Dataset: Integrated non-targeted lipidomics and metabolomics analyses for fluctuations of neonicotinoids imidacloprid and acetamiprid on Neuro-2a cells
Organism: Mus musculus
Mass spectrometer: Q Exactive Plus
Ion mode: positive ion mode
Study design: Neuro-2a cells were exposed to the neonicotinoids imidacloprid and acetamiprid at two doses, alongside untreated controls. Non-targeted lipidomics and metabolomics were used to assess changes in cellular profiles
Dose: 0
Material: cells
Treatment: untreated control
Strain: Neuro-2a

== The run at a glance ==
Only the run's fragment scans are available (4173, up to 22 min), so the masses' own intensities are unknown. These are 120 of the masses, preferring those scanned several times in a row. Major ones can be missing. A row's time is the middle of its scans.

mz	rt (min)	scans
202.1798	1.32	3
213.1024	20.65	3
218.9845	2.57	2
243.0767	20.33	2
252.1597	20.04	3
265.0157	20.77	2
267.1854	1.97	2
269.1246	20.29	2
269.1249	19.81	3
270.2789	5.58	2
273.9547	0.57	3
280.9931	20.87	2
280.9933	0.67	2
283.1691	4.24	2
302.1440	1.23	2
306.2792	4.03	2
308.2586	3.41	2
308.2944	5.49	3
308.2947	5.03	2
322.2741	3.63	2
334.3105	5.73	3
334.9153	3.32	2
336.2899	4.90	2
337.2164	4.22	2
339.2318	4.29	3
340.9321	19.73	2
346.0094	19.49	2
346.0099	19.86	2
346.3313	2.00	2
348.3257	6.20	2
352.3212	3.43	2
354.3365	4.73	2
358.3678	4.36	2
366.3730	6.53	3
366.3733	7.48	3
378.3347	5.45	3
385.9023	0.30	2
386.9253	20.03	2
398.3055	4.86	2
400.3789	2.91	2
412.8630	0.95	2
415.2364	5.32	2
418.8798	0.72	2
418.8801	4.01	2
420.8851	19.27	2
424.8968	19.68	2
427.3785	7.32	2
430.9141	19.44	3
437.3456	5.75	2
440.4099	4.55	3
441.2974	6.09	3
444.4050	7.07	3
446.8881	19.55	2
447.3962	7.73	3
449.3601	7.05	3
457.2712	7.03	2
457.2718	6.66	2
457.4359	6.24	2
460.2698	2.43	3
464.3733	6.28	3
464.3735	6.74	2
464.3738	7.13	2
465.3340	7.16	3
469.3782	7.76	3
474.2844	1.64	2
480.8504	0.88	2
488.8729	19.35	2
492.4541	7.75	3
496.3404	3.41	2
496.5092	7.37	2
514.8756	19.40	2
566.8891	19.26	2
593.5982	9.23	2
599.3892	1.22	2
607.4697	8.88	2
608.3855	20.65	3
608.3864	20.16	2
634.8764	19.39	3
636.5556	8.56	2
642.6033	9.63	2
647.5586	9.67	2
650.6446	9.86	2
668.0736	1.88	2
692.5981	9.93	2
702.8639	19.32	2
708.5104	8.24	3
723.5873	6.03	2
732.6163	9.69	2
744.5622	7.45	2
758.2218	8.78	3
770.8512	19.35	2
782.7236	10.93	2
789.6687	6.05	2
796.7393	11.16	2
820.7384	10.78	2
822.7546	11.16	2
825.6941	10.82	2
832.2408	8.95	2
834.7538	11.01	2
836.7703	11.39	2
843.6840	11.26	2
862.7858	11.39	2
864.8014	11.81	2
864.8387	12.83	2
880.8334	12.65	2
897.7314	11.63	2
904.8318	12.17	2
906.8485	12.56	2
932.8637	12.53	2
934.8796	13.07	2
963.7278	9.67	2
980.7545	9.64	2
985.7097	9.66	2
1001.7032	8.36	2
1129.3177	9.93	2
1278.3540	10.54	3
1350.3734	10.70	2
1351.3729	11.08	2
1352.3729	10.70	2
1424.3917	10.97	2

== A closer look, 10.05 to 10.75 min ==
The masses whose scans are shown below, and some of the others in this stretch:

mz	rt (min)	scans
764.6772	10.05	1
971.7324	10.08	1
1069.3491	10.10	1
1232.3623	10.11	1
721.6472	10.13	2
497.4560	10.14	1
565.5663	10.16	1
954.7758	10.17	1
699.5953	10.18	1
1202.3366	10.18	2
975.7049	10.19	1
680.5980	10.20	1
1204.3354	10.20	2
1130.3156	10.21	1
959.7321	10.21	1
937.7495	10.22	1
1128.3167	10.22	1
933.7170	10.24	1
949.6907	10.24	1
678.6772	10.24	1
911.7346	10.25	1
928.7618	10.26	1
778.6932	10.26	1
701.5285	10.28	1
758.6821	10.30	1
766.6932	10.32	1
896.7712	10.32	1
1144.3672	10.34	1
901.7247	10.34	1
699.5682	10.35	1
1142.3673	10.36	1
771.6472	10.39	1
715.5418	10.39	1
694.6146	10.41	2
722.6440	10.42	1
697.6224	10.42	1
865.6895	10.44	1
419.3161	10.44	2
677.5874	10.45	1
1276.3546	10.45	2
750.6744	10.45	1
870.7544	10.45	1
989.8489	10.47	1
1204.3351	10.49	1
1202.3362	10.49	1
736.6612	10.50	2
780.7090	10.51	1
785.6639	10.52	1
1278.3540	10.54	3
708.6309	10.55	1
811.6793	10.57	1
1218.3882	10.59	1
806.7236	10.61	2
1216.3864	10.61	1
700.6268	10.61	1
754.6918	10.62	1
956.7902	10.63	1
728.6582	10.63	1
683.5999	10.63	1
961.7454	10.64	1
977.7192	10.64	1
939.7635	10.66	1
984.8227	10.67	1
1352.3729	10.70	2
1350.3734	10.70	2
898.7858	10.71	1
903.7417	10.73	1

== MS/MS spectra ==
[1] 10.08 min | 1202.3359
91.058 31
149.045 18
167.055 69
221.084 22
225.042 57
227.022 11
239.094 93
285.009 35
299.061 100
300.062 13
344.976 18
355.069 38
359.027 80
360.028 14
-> Likely siloxane background ion. Confidence 0.95.

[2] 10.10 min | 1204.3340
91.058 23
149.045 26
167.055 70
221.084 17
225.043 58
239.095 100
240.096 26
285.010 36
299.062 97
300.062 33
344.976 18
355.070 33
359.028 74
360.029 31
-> Likely siloxane background ion. Confidence 0.95.

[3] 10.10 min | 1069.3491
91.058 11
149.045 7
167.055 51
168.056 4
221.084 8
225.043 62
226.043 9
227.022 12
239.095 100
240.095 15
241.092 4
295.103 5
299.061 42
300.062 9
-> Likely siloxane background ion. Confidence 0.95.

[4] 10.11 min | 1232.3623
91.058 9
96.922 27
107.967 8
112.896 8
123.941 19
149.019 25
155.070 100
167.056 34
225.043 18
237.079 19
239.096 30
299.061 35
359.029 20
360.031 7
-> By mass alone: 155.070 C8H11O3+. No formula scored well. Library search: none.

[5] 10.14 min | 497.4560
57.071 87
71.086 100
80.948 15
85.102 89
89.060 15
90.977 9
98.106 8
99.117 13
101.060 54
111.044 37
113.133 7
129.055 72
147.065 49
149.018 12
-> By mass alone: 129.055 C6H9O3+, 113.133 C8H17+, 111.044 C6H7O2+, 101.060 C5H9O2+, 99.117 C7H15+, 89.060 C4H9O2+, 85.102 C6H13+, 71.086 C5H11+. Possible markers: 89.060 (polyethylene glycol unit). No formula scored well. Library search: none.

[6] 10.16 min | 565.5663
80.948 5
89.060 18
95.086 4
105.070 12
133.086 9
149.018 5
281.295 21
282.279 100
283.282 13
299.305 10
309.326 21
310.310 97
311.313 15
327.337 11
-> The ion is C36H73N2O2+.

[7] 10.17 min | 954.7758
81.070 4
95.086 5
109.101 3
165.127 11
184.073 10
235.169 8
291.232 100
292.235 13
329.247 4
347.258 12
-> Best ion formula, uncertain: C59H104NO8+. Confidence 0.65.
Assigned peaks:
- 81.070 = C6H9+
- 95.086 = C7H11+
- 165.127 = C11H17O+
- 235.169 = C15H23O2+
- 291.232 = C19H31O2+
- 347.258 = C22H35O3+

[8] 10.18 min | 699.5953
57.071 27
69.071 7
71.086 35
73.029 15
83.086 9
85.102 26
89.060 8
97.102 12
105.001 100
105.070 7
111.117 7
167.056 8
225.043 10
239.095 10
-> Best ion formula, uncertain: C42H83O5S+. Confidence 0.89.
Assigned peaks:
- 57.071 = C4H9+
- 69.071 = C5H9+
- 71.086 = C5H11+
- 73.029 = C3H5O2+
- 83.086 = C6H11+
- 85.102 = C6H13+
- 97.102 = C7H13+
- 105.001 = C3H5O2S+
- 105.070 = C8H9+
- 111.117 = C8H15+
- 239.095 = C9H19O5S+

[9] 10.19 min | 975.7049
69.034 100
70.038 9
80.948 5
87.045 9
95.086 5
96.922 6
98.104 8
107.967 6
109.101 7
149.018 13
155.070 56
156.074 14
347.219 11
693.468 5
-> By mass alone: 109.101 C8H13+, 95.086 C7H11+, 87.045 C4H7O2+, 69.034 C4H5O+. No formula scored well. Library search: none.

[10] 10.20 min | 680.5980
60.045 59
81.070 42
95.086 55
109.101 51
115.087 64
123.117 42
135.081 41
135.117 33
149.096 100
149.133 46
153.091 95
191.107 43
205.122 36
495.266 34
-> By mass alone: 149.133 C11H17+, 149.096 C10H13O+, 135.117 C10H15+, 135.081 C9H11O+, 115.087 C5H11N2O+, 109.101 C8H13+, 95.086 C7H11+, 81.070 C6H9+, 60.045 C2H6NO+. No formula scored well. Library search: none.

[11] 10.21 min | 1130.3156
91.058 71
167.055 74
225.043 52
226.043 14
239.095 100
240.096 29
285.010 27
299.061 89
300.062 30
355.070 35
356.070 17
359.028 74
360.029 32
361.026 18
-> Likely siloxane background ion. Confidence 0.95.

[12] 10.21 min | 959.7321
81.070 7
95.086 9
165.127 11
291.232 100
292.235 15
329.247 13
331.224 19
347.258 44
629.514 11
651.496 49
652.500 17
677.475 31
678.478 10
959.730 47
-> Best ion formula, uncertain: C59H100NaO8+. Confidence 0.58.
Assigned peaks:
- 81.070 = C6H9+
- 95.086 = C7H11+
- 165.127 = C11H17O+
- 291.232 = C19H31O2+
- 651.496 = C40H68NaO5+
- 677.475 = C41H66NaO6+
- 959.730 = C59H100NaO8+ (precursor)

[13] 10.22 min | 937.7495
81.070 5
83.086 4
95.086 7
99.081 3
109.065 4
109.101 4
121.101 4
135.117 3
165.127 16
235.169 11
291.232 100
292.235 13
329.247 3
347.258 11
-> By mass alone: 95.086 C7H11+, 81.070 C6H9+. No formula scored well. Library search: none.

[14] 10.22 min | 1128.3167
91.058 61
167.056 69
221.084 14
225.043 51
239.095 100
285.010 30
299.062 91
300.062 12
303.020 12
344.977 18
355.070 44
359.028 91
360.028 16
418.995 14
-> Likely siloxane background ion. Confidence 0.95.

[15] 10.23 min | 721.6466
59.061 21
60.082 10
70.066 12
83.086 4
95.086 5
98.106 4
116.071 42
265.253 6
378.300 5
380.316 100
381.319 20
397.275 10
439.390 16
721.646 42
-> By mass alone: 116.071 C5H10NO2+, 70.066 C4H8N+, 60.082 C3H10N+. Formula candidates: C44H85N2O5+, score 0.12. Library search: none.

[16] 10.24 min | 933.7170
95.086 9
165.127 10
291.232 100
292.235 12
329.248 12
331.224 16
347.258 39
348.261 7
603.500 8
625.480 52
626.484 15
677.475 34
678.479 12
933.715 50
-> By mass alone: 95.086 C7H11+. No formula scored well. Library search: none.

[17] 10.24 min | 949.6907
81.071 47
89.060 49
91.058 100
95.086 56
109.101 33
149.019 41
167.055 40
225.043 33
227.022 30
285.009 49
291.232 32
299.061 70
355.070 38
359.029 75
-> By mass alone: 109.101 C8H13+, 95.086 C7H11+, 89.060 C4H9O2+, 81.071 C6H9+. Possible markers: 89.060 (polyethylene glycol unit). No formula scored well. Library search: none.

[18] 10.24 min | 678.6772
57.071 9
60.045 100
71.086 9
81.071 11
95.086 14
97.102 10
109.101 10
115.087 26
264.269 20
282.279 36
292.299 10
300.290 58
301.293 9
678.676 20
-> Best ion formula, uncertain: C44H88NO3+. Confidence 0.58.
Assigned peaks:
- 57.071 = C4H9+
- 60.045 = C2H6NO+
- 71.086 = C5H11+
- 81.071 = C6H9+
- 95.086 = C7H11+
- 97.102 = C7H13+
- 109.101 = C8H13+
- 264.269 = C18H34N+
- 282.279 = C18H36NO+
- 300.290 = C18H38NO2+
- 678.676 = C44H88NO3+ (precursor)

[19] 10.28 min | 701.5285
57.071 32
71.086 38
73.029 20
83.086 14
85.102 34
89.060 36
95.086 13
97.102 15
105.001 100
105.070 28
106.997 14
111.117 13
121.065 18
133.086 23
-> By mass alone: 133.086 C6H13O3+, 121.065 C8H9O+, 111.117 C8H15+, 105.070 C8H9+, 97.102 C7H13+, 95.086 C7H11+, 89.060 C4H9O2+, 85.102 C6H13+, 83.086 C6H11+, 73.029 C3H5O2+, 71.086 C5H11+. Possible markers: 133.086 (polyethylene glycol unit), 89.060 (polyethylene glycol unit). No formula scored well. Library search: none.

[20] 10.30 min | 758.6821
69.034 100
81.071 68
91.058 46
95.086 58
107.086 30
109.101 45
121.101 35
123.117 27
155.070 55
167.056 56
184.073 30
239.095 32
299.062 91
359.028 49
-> By mass alone: 155.070 C8H11O3+, 109.101 C8H13+, 107.086 C8H11+, 95.086 C7H11+, 81.071 C6H9+, 69.034 C4H5O+. No formula scored well. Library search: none.

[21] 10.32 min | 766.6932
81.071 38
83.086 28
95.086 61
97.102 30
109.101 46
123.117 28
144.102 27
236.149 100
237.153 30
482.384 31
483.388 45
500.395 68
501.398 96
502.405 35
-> Best ion formula, uncertain: C47H92NO6+. Confidence 0.57.
Assigned peaks:
- 81.071 = C6H9+
- 83.086 = C6H11+
- 95.086 = C7H11+
- 97.102 = C7H13+
- 109.101 = C8H13+
- 236.149 = C10H22NO5+
- 482.384 = C28H52NO5+
- 500.395 = C28H54NO6+

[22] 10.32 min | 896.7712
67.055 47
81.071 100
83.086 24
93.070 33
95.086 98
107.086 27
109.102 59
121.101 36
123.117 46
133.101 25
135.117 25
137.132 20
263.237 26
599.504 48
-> Lipid: TG 54:6 (C57H98O6, [M+NH4]+).
Assigned peaks:
- 67.055 = C5H7+
- 81.071 = C6H9+
- 83.086 = C6H11+
- 93.070 = C7H9+
- 95.086 = C7H11+
- 107.086 = C8H11+
- 109.102 = C8H13+
- 133.101 = C10H13+
- 135.117 = C10H15+
- 137.132 = C10H17+
- 263.237 = C18H31O+
- 599.504 = C39H67O4+

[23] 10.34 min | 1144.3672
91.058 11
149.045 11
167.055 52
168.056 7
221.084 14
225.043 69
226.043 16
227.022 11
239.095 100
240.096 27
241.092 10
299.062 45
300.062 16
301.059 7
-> Likely siloxane background ion. Confidence 0.95.

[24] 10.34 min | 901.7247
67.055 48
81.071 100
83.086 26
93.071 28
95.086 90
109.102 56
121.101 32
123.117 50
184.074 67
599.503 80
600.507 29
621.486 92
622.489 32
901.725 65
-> Comes out with scan 22, and together they fit one molecule, C57H98O6, as [M+NH4]+ there and [M+Na]+ here. Without that clue: By mass alone: 109.102 C8H13+, 95.086 C7H11+, 93.071 C7H9+, 83.086 C6H11+, 81.071 C6H9+, 67.055 C5H7+. No formula scored well. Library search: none.

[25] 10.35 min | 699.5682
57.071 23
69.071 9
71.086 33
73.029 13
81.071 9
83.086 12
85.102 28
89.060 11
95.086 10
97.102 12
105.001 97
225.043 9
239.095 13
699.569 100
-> Likely formula C46H76O3 ([M+Na]+, ion C46H76NaO3+). This ion alone may not settle the call. Confidence 0.84.
Assigned peaks:
- 57.071 = C4H9+
- 69.071 = C5H9+
- 71.086 = C5H11+
- 73.029 = C3H5O2+
- 81.071 = C6H9+
- 83.086 = C6H11+
- 85.102 = C6H13+
- 95.086 = C7H11+
- 97.102 = C7H13+
- 699.569 = C46H76NaO3+ (precursor)

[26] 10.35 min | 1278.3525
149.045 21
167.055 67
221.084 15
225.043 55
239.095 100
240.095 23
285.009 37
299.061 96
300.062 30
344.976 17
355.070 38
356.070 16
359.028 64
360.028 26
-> Likely siloxane background ion. Confidence 0.95.

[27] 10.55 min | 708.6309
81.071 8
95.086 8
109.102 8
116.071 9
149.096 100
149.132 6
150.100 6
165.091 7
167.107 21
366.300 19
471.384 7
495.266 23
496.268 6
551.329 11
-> By mass alone: 149.132 C11H17+, 149.096 C10H13O+, 116.071 C5H10NO2+, 109.102 C8H13+, 95.086 C7H11+, 81.071 C6H9+. Formula candidates: C47H82NO3+, score 0.27. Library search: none.

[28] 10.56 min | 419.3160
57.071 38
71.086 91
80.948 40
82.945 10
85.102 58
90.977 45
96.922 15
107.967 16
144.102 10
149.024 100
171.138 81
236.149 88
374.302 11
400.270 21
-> By mass alone: 85.102 C6H13+, 71.086 C5H11+. No formula scored well. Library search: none.

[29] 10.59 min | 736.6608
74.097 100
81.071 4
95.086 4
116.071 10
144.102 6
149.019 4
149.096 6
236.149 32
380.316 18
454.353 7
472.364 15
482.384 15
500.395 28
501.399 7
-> By mass alone: 149.096 C10H13O+, 116.071 C5H10NO2+, 74.097 C4H12N+. No formula scored well. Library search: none.

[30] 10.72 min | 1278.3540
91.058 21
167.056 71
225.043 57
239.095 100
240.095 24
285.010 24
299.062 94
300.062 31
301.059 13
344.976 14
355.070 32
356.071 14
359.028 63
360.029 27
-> Likely siloxane background ion. Confidence 0.95.

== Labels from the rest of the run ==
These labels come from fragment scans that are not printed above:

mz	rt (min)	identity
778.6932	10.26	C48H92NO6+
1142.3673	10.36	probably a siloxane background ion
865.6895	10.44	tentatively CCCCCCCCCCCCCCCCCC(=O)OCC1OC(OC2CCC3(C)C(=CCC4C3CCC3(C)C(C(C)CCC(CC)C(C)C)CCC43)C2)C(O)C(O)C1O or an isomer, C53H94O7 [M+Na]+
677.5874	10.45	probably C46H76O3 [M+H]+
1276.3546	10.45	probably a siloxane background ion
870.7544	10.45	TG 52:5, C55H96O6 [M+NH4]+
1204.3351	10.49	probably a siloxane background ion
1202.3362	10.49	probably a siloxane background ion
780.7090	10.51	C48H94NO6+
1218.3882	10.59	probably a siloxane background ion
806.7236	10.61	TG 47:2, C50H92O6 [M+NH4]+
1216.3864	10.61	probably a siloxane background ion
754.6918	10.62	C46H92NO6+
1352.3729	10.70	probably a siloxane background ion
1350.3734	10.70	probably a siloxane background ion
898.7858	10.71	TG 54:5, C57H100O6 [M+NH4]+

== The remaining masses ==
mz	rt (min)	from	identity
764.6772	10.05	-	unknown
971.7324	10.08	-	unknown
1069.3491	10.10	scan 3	probably a siloxane background ion
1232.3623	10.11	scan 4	unknown
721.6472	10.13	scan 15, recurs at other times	unknown (perhaps background, or a peak's tail)
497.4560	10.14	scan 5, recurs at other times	unknown (perhaps background, or a peak's tail)
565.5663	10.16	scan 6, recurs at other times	probably C36H73N2O2+ (perhaps background, or a peak's tail)
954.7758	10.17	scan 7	tentatively C59H104NO8+
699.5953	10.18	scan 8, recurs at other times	tentatively C42H83O5S+ (perhaps background, or a peak's tail)
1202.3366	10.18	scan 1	probably a siloxane background ion
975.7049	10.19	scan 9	unknown
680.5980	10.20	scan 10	unknown
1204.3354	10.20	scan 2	probably a siloxane background ion
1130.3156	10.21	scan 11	probably a siloxane background ion
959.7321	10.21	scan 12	tentatively C59H100NaO8+
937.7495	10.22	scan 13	unknown
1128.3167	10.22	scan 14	probably a siloxane background ion
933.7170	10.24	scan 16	unknown
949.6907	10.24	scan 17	unknown
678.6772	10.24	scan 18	tentatively C44H88NO3+
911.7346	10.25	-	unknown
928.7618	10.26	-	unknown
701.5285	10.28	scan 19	unknown
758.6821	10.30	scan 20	unknown
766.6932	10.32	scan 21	tentatively C47H92NO6+
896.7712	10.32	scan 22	TG 54:6, C57H98O6 [M+NH4]+
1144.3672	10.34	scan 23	probably a siloxane background ion
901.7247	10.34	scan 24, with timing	probably [M+Na]+ of the molecule that gives 896.7712 (TG 54:6)
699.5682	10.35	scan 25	probably C46H76O3 [M+Na]+
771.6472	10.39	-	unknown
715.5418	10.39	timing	probably [M+K]+ of the molecule that gives 699.5682 (C46H76O3)
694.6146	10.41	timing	probably [M+NH4]+ of the molecule that gives 699.5682 (C46H76O3)
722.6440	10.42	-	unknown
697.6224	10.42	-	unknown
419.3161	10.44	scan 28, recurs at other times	unknown (perhaps background, or a peak's tail)
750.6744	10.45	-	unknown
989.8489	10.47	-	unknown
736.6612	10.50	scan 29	unknown
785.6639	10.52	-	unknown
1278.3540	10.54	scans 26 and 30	probably a siloxane background ion
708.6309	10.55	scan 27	unknown
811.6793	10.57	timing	probably [M+Na]+ of the molecule that gives 806.7236 (TG 47:2)
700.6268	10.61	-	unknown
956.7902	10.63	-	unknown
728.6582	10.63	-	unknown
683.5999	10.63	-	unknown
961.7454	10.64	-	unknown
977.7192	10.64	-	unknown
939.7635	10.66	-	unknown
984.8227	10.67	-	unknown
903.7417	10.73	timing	probably [M+Na]+ of the molecule that gives 898.7858 (TG 54:5)

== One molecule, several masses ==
- At 10.32 min, 2 masses probably come from one molecule, TG 54:6 (C57H98O6): 896.7712 [M+NH4]+ and 901.7247 [M+Na]+.
- At 10.35 min, 3 masses probably come from one molecule, C46H76O3: 699.5682 [M+Na]+, 694.6146 [M+NH4]+ and 715.5418 [M+K]+.
- At 10.61 min, 2 masses probably come from one molecule, TG 47:2 (C50H92O6): 806.7236 [M+NH4]+ and 811.6793 [M+Na]+.
- At 10.71 min, 2 masses probably come from one molecule, TG 54:5 (C57H100O6): 898.7858 [M+NH4]+ and 903.7417 [M+Na]+.